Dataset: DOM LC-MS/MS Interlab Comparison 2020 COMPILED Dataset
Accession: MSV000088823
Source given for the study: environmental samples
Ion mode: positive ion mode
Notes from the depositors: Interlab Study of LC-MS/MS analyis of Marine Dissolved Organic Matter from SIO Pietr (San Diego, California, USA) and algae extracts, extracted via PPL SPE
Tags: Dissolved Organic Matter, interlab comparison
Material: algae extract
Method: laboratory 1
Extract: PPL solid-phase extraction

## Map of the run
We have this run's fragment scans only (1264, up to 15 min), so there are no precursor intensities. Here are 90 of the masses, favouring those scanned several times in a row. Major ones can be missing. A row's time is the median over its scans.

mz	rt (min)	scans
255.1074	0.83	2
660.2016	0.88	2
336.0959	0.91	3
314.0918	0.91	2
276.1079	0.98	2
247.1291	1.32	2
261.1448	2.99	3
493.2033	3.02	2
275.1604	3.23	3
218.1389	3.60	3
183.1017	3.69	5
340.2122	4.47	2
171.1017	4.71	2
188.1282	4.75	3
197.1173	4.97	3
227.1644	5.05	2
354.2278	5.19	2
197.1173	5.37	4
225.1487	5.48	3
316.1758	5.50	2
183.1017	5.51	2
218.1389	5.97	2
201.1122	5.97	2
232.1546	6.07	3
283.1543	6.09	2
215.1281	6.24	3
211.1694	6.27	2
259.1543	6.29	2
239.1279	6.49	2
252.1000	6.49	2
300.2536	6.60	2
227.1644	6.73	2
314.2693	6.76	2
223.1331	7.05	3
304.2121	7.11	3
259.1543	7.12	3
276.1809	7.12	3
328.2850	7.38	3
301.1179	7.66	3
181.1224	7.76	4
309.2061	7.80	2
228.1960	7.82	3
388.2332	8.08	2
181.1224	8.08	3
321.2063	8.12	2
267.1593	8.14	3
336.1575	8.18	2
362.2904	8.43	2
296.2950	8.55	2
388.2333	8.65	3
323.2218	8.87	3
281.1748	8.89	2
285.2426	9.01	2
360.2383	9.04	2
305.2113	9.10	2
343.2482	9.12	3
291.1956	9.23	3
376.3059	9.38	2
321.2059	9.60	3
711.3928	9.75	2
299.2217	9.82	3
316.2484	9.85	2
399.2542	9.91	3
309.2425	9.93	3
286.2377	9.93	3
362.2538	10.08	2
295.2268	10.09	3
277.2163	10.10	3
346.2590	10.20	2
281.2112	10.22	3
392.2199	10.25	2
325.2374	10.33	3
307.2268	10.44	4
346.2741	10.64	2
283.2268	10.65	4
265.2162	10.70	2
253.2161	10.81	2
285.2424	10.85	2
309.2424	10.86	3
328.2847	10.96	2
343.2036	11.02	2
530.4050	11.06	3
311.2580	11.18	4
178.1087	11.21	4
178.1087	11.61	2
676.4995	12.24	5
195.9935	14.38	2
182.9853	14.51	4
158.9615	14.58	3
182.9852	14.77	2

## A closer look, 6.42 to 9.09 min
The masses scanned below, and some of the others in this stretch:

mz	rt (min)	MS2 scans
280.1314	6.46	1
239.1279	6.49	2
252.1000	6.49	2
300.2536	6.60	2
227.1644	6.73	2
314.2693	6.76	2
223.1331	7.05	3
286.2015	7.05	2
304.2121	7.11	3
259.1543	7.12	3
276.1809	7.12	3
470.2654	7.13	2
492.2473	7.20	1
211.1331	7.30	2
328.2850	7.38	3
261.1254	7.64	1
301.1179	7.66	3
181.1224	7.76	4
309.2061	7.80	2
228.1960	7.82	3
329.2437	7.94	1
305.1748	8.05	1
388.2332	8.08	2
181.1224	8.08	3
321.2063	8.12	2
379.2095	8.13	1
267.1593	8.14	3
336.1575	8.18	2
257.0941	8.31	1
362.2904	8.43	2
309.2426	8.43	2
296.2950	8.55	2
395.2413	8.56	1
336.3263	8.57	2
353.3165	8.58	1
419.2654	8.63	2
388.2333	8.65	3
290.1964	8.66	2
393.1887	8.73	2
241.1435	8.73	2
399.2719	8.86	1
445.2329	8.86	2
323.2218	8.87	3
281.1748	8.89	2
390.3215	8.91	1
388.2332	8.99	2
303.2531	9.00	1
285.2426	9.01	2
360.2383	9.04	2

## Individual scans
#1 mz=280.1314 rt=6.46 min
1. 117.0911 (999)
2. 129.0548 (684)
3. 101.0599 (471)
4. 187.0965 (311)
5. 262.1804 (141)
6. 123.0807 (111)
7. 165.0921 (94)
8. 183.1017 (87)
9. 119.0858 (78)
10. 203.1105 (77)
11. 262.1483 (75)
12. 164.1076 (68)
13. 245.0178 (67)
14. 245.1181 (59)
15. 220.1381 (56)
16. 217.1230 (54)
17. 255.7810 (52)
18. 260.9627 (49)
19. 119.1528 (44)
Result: Small ions: 164.1076 C10H14NO+, 129.0548 C6H9O3+, 123.0807 C8H11O+, 119.0858 C9H11+, 117.0911 C6H13O2+, 101.0599 C5H9O2+. Formula candidates: C11H23NO5P+ 0.16. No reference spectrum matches.

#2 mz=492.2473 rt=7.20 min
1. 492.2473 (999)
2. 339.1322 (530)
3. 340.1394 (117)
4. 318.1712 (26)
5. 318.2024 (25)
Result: Best ion formula, uncertain: C26H35N3NaO5+.
Peak formulas, by exact mass:
  492.2473: precursor
  340.1394: C17H21N2NaO4+•
  339.1322: C17H20N2NaO4+
  318.2024: C14H28N3O5+
  318.1712: C18H24NO4+

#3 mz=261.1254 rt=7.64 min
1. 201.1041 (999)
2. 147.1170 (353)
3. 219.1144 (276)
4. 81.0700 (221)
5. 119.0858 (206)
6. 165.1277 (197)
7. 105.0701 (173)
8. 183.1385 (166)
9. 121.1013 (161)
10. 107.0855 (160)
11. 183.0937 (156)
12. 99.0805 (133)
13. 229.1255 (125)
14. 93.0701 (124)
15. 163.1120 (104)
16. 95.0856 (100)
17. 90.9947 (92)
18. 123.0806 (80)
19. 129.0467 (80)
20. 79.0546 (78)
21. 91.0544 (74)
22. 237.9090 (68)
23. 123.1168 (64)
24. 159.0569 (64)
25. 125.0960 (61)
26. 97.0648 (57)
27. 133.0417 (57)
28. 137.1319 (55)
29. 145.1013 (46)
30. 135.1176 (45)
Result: Mass differences fit C2H2O to 219.1144, C2H4O2 to 201.1041. Small ions: 165.1277 C11H17O+, 163.1120 C11H15O+, 147.1170 C11H15+, 125.0960 C8H13O+, 123.1168 C9H15+, 123.0806 C8H11O+, 119.0858 C9H11+, 107.0855 C8H11+, 105.0701 C8H9+, 99.0805 C6H11O+, 97.0648 C6H9O+, 95.0856 C7H11+, 93.0701 C7H9+, 91.0544 C7H7+, 81.0700 C6H9+, 79.0546 C6H7+. Formula candidates: C12H22O4P+ 0.32; C14H22KO2+ 0.08. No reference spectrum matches.

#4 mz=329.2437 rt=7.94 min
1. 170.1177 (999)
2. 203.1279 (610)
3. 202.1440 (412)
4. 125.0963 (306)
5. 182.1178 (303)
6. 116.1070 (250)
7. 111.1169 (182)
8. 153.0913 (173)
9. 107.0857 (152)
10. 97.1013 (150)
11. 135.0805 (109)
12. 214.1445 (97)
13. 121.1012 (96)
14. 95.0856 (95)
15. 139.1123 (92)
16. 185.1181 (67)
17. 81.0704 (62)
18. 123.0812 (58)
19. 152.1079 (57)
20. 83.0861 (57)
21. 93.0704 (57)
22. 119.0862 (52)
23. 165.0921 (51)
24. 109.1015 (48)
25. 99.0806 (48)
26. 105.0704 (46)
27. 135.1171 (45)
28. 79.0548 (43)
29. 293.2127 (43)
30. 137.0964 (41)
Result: Formula candidates: C17H33N2O4+ 0.81. If right, neutral C17H32N2O4, [M+H]+. Under C17H33N2O4+: fragment formulas: 214.1445 C11H20NO3+, 203.1279 C10H19O4+, 202.1440 C10H20NO3+, 185.1181 C10H17O3+, 182.1178 C10H16NO2+, 170.1177 C9H16NO2+, 165.0921 C10H13O2+, 153.0913 C9H13O2+, 152.1079 C9H14NO+, 139.1123 C9H15O+, 137.0964 C9H13O+, 135.1171 C10H15+, 135.0805 C9H11O+, 125.0963 C8H13O+, 123.0812 C8H11O+, 119.0862 C9H11+, 116.1070 C6H14NO+, 111.1169 C8H15+, 109.1015 C8H13+, 107.0857 C8H11+, 105.0704 C8H9+, 99.0806 C6H11O+, 97.1013 C7H13+, 95.0856 C7H11+, 93.0704 C7H9+, 83.0861 C6H11+, 81.0704 C6H9+, 79.0548 C6H7+. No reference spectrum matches.

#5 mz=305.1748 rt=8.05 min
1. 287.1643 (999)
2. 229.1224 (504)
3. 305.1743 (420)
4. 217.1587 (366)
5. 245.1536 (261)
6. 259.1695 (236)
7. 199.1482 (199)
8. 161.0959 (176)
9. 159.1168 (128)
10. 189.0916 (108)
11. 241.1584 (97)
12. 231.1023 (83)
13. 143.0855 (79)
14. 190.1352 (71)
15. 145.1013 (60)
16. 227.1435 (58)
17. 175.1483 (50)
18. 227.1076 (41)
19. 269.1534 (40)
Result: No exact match. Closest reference: parthenolide, C=C1C(=O)OC2C1CCC(C)=CCCC1(C)OC21 ([M+H]+ 249.1485), shifted by +56.0262 (+C3H4O). Likely C18H24O4, observed as [M+H]+. The link is tentative.
Peak formulas, by exact mass:
  305.1743: precursor
  287.1643: C18H23O3+ (H2O lost)
  269.1534: C18H21O2+ (2 H2O lost)
  259.1695: C17H23O2+ (CH2O2 lost)
  245.1536: C16H21O2+ (C2H4O2 lost)
  241.1584: C17H21O+ (CH2O2 + H2O lost)
  231.1023: C14H15O3+ (C4H10O lost)
  229.1224: C15H17O2+ (C3H8O2 lost)
  227.1435: C16H19O+ (C2H6O3 lost)
  227.1076: C15H15O2+
  217.1587: C15H21O+ (C3H4O3 lost)
  189.0916: C12H13O2+
  175.1483: C13H19+
  161.0959: C11H13O+
  159.1168: C12H15+
  145.1013: C11H13+
  143.0855: C11H11+

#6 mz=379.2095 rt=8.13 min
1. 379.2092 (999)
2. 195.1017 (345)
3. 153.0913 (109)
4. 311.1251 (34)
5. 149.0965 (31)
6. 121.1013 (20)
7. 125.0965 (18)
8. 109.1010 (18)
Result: Ion C19H32NaO6+, likely [M+Na]+ of C19H32O6; structure open. Another ion of the same compound would help confirm this.
Peak formulas, by exact mass:
  379.2092: precursor
  195.1017: C11H15O3+
  153.0913: C9H13O2+
  149.0965: C10H13O+
  125.0965: C8H13O+
  109.1010: C8H13+

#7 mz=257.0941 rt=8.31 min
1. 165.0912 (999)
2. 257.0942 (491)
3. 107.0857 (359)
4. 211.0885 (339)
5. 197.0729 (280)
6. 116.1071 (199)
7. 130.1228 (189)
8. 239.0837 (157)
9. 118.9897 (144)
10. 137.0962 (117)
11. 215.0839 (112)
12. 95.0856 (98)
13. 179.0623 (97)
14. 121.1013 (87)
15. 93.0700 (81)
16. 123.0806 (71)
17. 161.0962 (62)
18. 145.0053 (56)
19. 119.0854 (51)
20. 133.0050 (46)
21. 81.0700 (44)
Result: Composition C13H18ClO3+; not identified further.
Peak formulas, by exact mass:
  257.0942: precursor
  239.0837: C13H16ClO2+ (H2O lost)
  215.0839: C11H16ClO2+ (C2H2O lost)
  211.0885: C12H16ClO+ (CH2O2 lost)
  197.0729: C11H14ClO+ (C2H4O2 lost)
  179.0623: C11H12Cl+ (C2H6O3 lost)
  165.0912: C10H13O2+ (C3H5ClO lost)
  161.0962: C11H13O+ (C2H5ClO2 lost)
  145.0053: C6H6ClO2+
  137.0962: C9H13O+
  133.0050: C5H6ClO2+
  123.0806: C8H11O+
  119.0854: C9H11+
  118.9897: C4H4ClO2+
  107.0857: C8H11+
  95.0856: C7H11+
  93.0700: C7H9+
  81.0700: C6H9+

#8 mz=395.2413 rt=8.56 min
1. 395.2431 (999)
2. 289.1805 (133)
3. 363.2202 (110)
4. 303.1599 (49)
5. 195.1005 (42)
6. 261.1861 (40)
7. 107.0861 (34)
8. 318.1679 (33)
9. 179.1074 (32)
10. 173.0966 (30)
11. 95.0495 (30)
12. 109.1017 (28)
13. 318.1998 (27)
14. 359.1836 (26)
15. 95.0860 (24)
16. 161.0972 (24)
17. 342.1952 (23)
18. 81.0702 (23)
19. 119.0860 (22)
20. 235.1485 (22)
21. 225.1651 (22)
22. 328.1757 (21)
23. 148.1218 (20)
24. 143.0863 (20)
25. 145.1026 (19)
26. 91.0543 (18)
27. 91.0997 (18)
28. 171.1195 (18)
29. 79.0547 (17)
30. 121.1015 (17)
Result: Small ions: 143.0863 C11H11+, 119.0860 C9H11+, 109.1017 C8H13+, 107.0861 C8H11+, 95.0860 C7H11+, 95.0495 C6H7O+, 91.0543 C7H7+, 81.0702 C6H9+, 79.0547 C6H7+. No confident formula. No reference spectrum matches.

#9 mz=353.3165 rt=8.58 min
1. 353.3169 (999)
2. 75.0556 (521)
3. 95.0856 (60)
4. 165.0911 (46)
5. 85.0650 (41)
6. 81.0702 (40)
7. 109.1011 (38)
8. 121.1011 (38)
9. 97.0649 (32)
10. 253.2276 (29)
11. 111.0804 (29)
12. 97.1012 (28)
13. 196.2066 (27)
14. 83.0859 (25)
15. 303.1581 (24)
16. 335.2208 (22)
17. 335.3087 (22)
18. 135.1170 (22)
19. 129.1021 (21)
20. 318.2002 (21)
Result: Composition C21H41N2O2+; not identified further.
Peak formulas, by exact mass:
  353.3169: precursor
  253.2276: C15H29N2O+
  196.2066: C13H26N+
  165.0911: C10H13O2+
  135.1170: C10H15+
  129.1021: C6H13N2O+
  111.0804: C7H11O+
  109.1011: C8H13+
  97.1012: C7H13+
  97.0649: C6H9O+
  95.0856: C7H11+
  85.0650: C5H9O+
  83.0859: C6H11+
  81.0702: C6H9+
  75.0556: C2H7N2O+

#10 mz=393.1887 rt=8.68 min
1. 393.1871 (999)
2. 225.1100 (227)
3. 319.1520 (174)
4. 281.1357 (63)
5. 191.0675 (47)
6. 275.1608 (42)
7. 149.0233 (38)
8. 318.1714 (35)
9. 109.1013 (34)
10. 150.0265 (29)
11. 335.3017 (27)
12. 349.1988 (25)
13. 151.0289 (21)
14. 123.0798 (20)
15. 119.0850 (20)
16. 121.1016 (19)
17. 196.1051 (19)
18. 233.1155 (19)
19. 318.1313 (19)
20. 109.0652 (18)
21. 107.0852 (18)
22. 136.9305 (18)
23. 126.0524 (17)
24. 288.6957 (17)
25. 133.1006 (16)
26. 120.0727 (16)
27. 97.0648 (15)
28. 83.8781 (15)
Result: Ion C19H30NaO7+, likely [M+Na]+ of C19H30O7; structure open.
Peak formulas, by exact mass:
  393.1871: precursor
  349.1988: C18H30NaO5+ (CO2 lost)
  319.1520: C16H24NaO5+ (C3H6O2 lost)
  281.1357: C13H22NaO5+
  233.1155: C12H18NaO3+
  225.1100: C10H18NaO4+
  191.0675: C9H12NaO3+
  149.0233: C8H5O3+
  133.1006: C10H13+
  123.0798: C8H11O+
  119.0850: C9H11+
  109.1013: C8H13+
  109.0652: C7H9O+
  107.0852: C8H11+
  97.0648: C6H9O+

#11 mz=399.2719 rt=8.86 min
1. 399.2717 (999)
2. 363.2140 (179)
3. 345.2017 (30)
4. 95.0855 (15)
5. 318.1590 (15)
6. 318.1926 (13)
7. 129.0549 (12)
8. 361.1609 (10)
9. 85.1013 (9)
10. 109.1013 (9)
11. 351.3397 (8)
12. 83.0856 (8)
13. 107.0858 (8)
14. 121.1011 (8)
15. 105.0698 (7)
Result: Small ions: 129.0549 C6H9O3+, 109.1013 C8H13+, 95.0855 C7H11+, 85.1013 C6H13+. No confident formula. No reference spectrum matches.

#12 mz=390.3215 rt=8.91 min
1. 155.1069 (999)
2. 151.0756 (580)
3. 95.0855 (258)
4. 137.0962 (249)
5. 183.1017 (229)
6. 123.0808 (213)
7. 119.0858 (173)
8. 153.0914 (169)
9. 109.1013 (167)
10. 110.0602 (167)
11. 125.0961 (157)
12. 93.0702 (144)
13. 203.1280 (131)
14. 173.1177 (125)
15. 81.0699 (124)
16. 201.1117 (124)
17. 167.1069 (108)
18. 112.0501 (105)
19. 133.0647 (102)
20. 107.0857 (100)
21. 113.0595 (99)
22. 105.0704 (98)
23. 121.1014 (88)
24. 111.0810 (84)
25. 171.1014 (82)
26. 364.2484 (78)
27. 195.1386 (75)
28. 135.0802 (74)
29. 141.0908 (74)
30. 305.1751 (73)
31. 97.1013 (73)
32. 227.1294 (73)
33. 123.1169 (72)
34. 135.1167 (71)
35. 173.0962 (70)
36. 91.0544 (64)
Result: Composition C21H44NO5+; not identified further.
Peak formulas, by exact mass:
  203.1280: C10H19O4+
  201.1117: C10H17O4+
  195.1386: C12H19O2+
  183.1017: C10H15O3+
  173.1177: C9H17O3+
  173.0962: C12H13O+
  171.1014: C9H15O3+
  167.1069: C10H15O2+
  155.1069: C9H15O2+
  153.0914: C9H13O2+
  151.0756: C9H11O2+
  141.0908: C8H13O2+
  137.0962: C9H13O+
  135.1167: C10H15+
  135.0802: C9H11O+
  133.0647: C9H9O+
  125.0961: C8H13O+
  123.1169: C9H15+
  123.0808: C8H11O+
  119.0858: C9H11+
  113.0595: C6H9O2+
  111.0810: C7H11O+
  110.0602: C6H8NO+
  109.1013: C8H13+
  107.0857: C8H11+
  105.0704: C8H9+
  97.1013: C7H13+
  95.0855: C7H11+
  93.0702: C7H9+
  91.0544: C7H7+
  81.0699: C6H9+

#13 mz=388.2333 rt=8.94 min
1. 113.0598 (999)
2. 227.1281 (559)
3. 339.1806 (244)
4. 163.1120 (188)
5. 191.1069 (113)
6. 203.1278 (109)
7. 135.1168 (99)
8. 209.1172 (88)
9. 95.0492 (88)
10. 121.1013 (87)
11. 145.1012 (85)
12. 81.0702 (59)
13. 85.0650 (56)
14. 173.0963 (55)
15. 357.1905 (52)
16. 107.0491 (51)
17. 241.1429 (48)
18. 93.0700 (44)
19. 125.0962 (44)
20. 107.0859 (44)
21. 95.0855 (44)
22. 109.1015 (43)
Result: Ion C19H34NO7+, likely [M+NH4]+ of C19H30O7; structure open.
Peak formulas, by exact mass:
  357.1905: C18H29O7+ (CH5N lost)
  339.1806: C18H27O6+
  241.1429: C13H21O4+
  227.1281: C12H19O4+
  209.1172: C12H17O3+
  203.1278: C10H19O4+
  191.1069: C12H15O2+
  173.0963: C12H13O+
  163.1120: C11H15O+
  145.1012: C11H13+
  135.1168: C10H15+
  125.0962: C8H13O+
  113.0598: C6H9O2+
  109.1015: C8H13+
  107.0859: C8H11+
  107.0491: C7H7O+
  95.0855: C7H11+
  95.0492: C6H7O+
  93.0700: C7H9+
  85.0650: C5H9O+
  81.0702: C6H9+

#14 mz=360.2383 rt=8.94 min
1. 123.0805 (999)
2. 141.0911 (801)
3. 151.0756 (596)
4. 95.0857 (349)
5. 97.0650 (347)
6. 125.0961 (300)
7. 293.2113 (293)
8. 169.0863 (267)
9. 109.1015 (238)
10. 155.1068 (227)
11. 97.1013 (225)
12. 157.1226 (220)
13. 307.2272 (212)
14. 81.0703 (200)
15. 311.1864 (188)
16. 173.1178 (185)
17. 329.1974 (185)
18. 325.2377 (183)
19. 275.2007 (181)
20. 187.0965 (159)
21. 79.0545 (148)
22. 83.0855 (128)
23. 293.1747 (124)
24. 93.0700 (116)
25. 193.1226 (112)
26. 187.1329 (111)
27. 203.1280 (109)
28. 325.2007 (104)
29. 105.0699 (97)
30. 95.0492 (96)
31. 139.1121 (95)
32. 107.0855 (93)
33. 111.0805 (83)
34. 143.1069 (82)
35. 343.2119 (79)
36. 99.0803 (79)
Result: Composition C18H34NO6+; not identified further.
Peak formulas, by exact mass:
  343.2119: C18H31O6+ (NH3 lost)
  329.1974: C17H29O6+ (CH5N lost)
  325.2007: C18H29O5+ (H2O + NH3 lost)
  311.1864: C17H27O5+
  293.1747: C17H25O4+
  203.1280: C10H19O4+
  193.1226: C12H17O2+
  187.1329: C10H19O3+
  187.0965: C9H15O4+
  173.1178: C9H17O3+
  169.0863: C9H13O3+
  157.1226: C9H17O2+
  155.1068: C9H15O2+
  151.0756: C9H11O2+
  143.1069: C8H15O2+
  141.0911: C8H13O2+
  139.1121: C9H15O+
  125.0961: C8H13O+
  123.0805: C8H11O+
  111.0805: C7H11O+
  109.1015: C8H13+
  107.0855: C8H11+
  105.0699: C8H9+
  99.0803: C6H11O+
  97.1013: C7H13+
  97.0650: C6H9O+
  95.0857: C7H11+
  95.0492: C6H7O+
  93.0700: C7H9+
  83.0855: C6H11+
  81.0703: C6H9+
  79.0545: C6H7+

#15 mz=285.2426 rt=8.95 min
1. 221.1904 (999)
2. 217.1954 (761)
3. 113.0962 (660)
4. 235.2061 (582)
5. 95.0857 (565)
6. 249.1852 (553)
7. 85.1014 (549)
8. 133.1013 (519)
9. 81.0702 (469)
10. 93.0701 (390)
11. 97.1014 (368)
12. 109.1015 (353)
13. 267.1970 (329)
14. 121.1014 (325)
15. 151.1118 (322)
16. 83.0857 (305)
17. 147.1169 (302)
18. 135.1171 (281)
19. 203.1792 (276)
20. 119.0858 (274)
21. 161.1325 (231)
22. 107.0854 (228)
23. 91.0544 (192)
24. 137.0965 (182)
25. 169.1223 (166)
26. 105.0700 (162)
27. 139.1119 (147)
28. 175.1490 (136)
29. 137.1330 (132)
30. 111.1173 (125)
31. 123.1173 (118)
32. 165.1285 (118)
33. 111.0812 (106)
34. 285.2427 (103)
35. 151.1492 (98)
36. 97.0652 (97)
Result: Composition C17H33O3+; not identified further.
Peak formulas, by exact mass:
  285.2427: precursor
  235.2061: C16H27O+
  221.1904: C15H25O+
  217.1954: C16H25+
  203.1792: C15H23+
  169.1223: C10H17O2+
  151.1492: C11H19+
  151.1118: C10H15O+
  147.1169: C11H15+
  139.1119: C9H15O+
  137.1330: C10H17+
  137.0965: C9H13O+
  135.1171: C10H15+
  133.1013: C10H13+
  123.1173: C9H15+
  119.0858: C9H11+
  113.0962: C7H13O+
  111.1173: C8H15+
  111.0812: C7H11O+
  109.1015: C8H13+
  107.0854: C8H11+
  105.0700: C8H9+
  97.1014: C7H13+
  97.0652: C6H9O+
  95.0857: C7H11+
  93.0701: C7H9+
  91.0544: C7H7+
  85.1014: C6H13+
  83.0857: C6H11+
  81.0702: C6H9+

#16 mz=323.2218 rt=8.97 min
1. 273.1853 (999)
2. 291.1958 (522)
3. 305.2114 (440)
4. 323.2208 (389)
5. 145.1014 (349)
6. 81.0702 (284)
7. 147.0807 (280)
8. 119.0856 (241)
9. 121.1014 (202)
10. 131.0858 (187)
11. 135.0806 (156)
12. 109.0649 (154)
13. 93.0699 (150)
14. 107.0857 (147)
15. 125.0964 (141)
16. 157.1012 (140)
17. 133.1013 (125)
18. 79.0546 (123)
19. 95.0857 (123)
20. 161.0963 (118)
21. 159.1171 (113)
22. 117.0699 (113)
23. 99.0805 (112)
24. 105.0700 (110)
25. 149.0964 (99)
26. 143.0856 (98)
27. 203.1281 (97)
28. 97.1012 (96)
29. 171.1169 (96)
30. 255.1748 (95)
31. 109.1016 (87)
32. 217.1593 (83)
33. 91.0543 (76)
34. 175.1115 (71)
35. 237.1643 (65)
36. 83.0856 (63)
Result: Composition C19H31O4+; not identified further.
Peak formulas, by exact mass:
  323.2208: precursor
  305.2114: C19H29O3+ (H2O lost)
  291.1958: C18H27O3+ (CH4O lost)
  273.1853: C18H25O2+
  255.1748: C18H23O+
  237.1643: C18H21+
  217.1593: C15H21O+
  203.1281: C10H19O4+
  175.1115: C12H15O+
  171.1169: C13H15+
  161.0963: C11H13O+
  159.1171: C12H15+
  157.1012: C12H13+
  149.0964: C10H13O+
  147.0807: C10H11O+
  145.1014: C11H13+
  143.0856: C11H11+
  135.0806: C9H11O+
  133.1013: C10H13+
  131.0858: C10H11+
  125.0964: C8H13O+
  119.0856: C9H11+
  117.0699: C9H9+
  109.1016: C8H13+
  109.0649: C7H9O+
  107.0857: C8H11+
  105.0700: C8H9+
  99.0805: C6H11O+
  97.1012: C7H13+
  95.0857: C7H11+
  93.0699: C7H9+
  91.0543: C7H7+
  83.0856: C6H11+
  81.0702: C6H9+
  79.0546: C6H7+

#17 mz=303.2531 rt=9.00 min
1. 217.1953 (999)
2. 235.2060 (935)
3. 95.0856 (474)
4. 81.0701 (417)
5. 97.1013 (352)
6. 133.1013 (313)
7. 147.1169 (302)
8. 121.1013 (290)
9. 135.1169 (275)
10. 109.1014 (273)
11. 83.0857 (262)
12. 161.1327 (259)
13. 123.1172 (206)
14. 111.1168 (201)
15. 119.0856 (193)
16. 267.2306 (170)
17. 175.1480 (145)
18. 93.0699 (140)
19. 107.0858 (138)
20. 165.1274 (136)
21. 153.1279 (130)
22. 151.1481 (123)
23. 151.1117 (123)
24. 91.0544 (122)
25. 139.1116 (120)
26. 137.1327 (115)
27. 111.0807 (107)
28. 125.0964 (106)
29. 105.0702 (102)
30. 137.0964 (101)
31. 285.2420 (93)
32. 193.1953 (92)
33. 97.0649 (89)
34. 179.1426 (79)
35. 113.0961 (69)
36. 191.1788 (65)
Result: Ion C17H35O4+, likely [M+H]+ of C17H34O4; structure open.
Peak formulas, by exact mass:
  285.2420: C17H33O3+ (H2O lost)
  235.2060: C16H27O+
  217.1953: C16H25+
  193.1953: C14H25+
  191.1788: C14H23+
  165.1274: C11H17O+
  161.1327: C12H17+
  153.1279: C10H17O+
  151.1481: C11H19+
  151.1117: C10H15O+
  147.1169: C11H15+
  139.1116: C9H15O+
  137.1327: C10H17+
  137.0964: C9H13O+
  135.1169: C10H15+
  133.1013: C10H13+
  125.0964: C8H13O+
  123.1172: C9H15+
  119.0856: C9H11+
  113.0961: C7H13O+
  111.1168: C8H15+
  111.0807: C7H11O+
  109.1014: C8H13+
  107.0858: C8H11+
  105.0702: C8H9+
  97.1013: C7H13+
  97.0649: C6H9O+
  95.0856: C7H11+
  93.0699: C7H9+
  91.0544: C7H7+
  83.0857: C6H11+
  81.0701: C6H9+
Chance of each structure for C17H34O4 [M+H]+:
  methyl 10,16-dihydroxyhexadecanoate, COC(=O)CCCCCCCCC(O)CCCCCCO (0.28)
  methyl 9,16-dihydroxyhexadecanoate, COC(=O)CCCCCCCC(O)CCCCCCCO (0.14)
  methyl 7,16-dihydroxyhexadecanoate, COC(=O)CCCCCC(O)CCCCCCCCCO (0.04)
  methyl 8,16-dihydroxyhexadecanoate, COC(=O)CCCCCCC(O)CCCCCCCCO (0.03)
  none of these (0.51)

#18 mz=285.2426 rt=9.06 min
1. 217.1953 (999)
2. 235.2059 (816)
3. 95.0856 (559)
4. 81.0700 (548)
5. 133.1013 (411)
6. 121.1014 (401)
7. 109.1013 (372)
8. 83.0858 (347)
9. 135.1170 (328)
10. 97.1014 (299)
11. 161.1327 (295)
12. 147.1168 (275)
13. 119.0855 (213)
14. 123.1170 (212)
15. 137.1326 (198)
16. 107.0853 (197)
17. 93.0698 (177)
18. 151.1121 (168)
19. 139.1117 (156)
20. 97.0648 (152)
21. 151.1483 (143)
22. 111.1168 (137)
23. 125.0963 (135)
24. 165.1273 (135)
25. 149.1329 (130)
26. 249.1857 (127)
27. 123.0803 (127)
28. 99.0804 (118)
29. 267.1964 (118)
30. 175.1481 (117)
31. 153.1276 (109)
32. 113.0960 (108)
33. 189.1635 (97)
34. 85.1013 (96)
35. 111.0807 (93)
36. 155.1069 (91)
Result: Appears at about the same time as scan 17, and together they fit one molecule, C17H34O4, as [M+H]+ there and [M+H-H2O]+ here. The ion is then C17H33O3+.
Peak formulas, by exact mass:
  235.2059: C16H27O+
  217.1953: C16H25+
  189.1635: C14H21+
  155.1069: C9H15O2+
  153.1276: C10H17O+
  151.1483: C11H19+
  151.1121: C10H15O+
  149.1329: C11H17+
  147.1168: C11H15+
  139.1117: C9H15O+
  137.1326: C10H17+
  135.1170: C10H15+
  133.1013: C10H13+
  125.0963: C8H13O+
  123.1170: C9H15+
  123.0803: C8H11O+
  119.0855: C9H11+
  113.0960: C7H13O+
  111.1168: C8H15+
  111.0807: C7H11O+
  109.1013: C8H13+
  107.0853: C8H11+
  99.0804: C6H11O+
  97.1014: C7H13+
  97.0648: C6H9O+
  95.0856: C7H11+
  93.0698: C7H9+
  85.1013: C6H13+
  83.0858: C6H11+
  81.0700: C6H9+

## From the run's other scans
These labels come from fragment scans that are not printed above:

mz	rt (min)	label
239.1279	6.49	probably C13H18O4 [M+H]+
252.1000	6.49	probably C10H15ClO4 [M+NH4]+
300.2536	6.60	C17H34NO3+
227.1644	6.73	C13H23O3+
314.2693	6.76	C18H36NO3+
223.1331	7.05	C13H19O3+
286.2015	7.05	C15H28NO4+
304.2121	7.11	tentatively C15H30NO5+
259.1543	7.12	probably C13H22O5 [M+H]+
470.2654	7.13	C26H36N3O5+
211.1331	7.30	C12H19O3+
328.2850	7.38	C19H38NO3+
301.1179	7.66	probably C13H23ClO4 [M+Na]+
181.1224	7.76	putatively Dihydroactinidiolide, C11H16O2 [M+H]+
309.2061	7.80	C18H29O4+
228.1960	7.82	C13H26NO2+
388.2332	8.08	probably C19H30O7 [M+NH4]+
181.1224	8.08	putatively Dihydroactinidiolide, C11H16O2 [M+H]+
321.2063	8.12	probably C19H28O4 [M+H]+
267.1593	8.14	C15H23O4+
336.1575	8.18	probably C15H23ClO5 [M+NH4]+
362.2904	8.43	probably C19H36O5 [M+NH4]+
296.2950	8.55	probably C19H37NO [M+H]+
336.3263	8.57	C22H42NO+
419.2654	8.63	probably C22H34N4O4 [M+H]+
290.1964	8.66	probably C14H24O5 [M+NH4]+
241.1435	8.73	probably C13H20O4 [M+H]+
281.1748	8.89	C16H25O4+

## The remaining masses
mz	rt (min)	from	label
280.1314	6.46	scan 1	not assigned
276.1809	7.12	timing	probably [M+NH4]+ of the molecule that gives 259.1543 (C13H22O5)
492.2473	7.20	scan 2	tentatively C26H35N3NaO5+
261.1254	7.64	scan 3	not assigned
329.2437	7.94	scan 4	not assigned
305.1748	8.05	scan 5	probably C18H24O4 [M+H]+
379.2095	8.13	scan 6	probably C19H32O6 [M+Na]+
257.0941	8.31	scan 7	C13H18ClO3+
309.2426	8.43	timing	probably [M+H-2H2O]+ of the molecule that gives 362.2904 (C19H36O5)
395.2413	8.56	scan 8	not assigned
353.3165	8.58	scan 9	C21H41N2O2+
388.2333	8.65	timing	probably [M+NH4]+ of the molecule that gives 393.1887 (C19H30O7)
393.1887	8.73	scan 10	probably C19H30O7 [M+Na]+
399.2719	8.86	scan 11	not assigned
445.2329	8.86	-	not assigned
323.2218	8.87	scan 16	C19H31O4+
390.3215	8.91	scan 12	C21H44NO5+
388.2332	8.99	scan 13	probably C19H30O7 [M+NH4]+
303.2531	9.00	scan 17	probably C17H34O4 [M+H]+
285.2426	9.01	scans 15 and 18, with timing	probably [M+H-H2O]+ of the molecule that gives 303.2531 (C17H34O4)
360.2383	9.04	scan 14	C18H34NO6+

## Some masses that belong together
- At 7.12 min, 2 masses probably come from one molecule, C13H22O5: 259.1543 [M+H]+ and 276.1809 [M+NH4]+.
- At 8.43 min, 2 masses probably come from one molecule, C19H36O5: 362.2904 [M+NH4]+ and 309.2426 [M+H-2H2O]+.
- At 8.73 min, 2 masses probably come from one molecule, C19H30O7: 393.1887 [M+Na]+ and 388.2333 [M+NH4]+.
- At 9.00 min, 2 masses probably come from one molecule, C17H34O4: 303.2531 [M+H]+ and 285.2426 [M+H-H2O]+.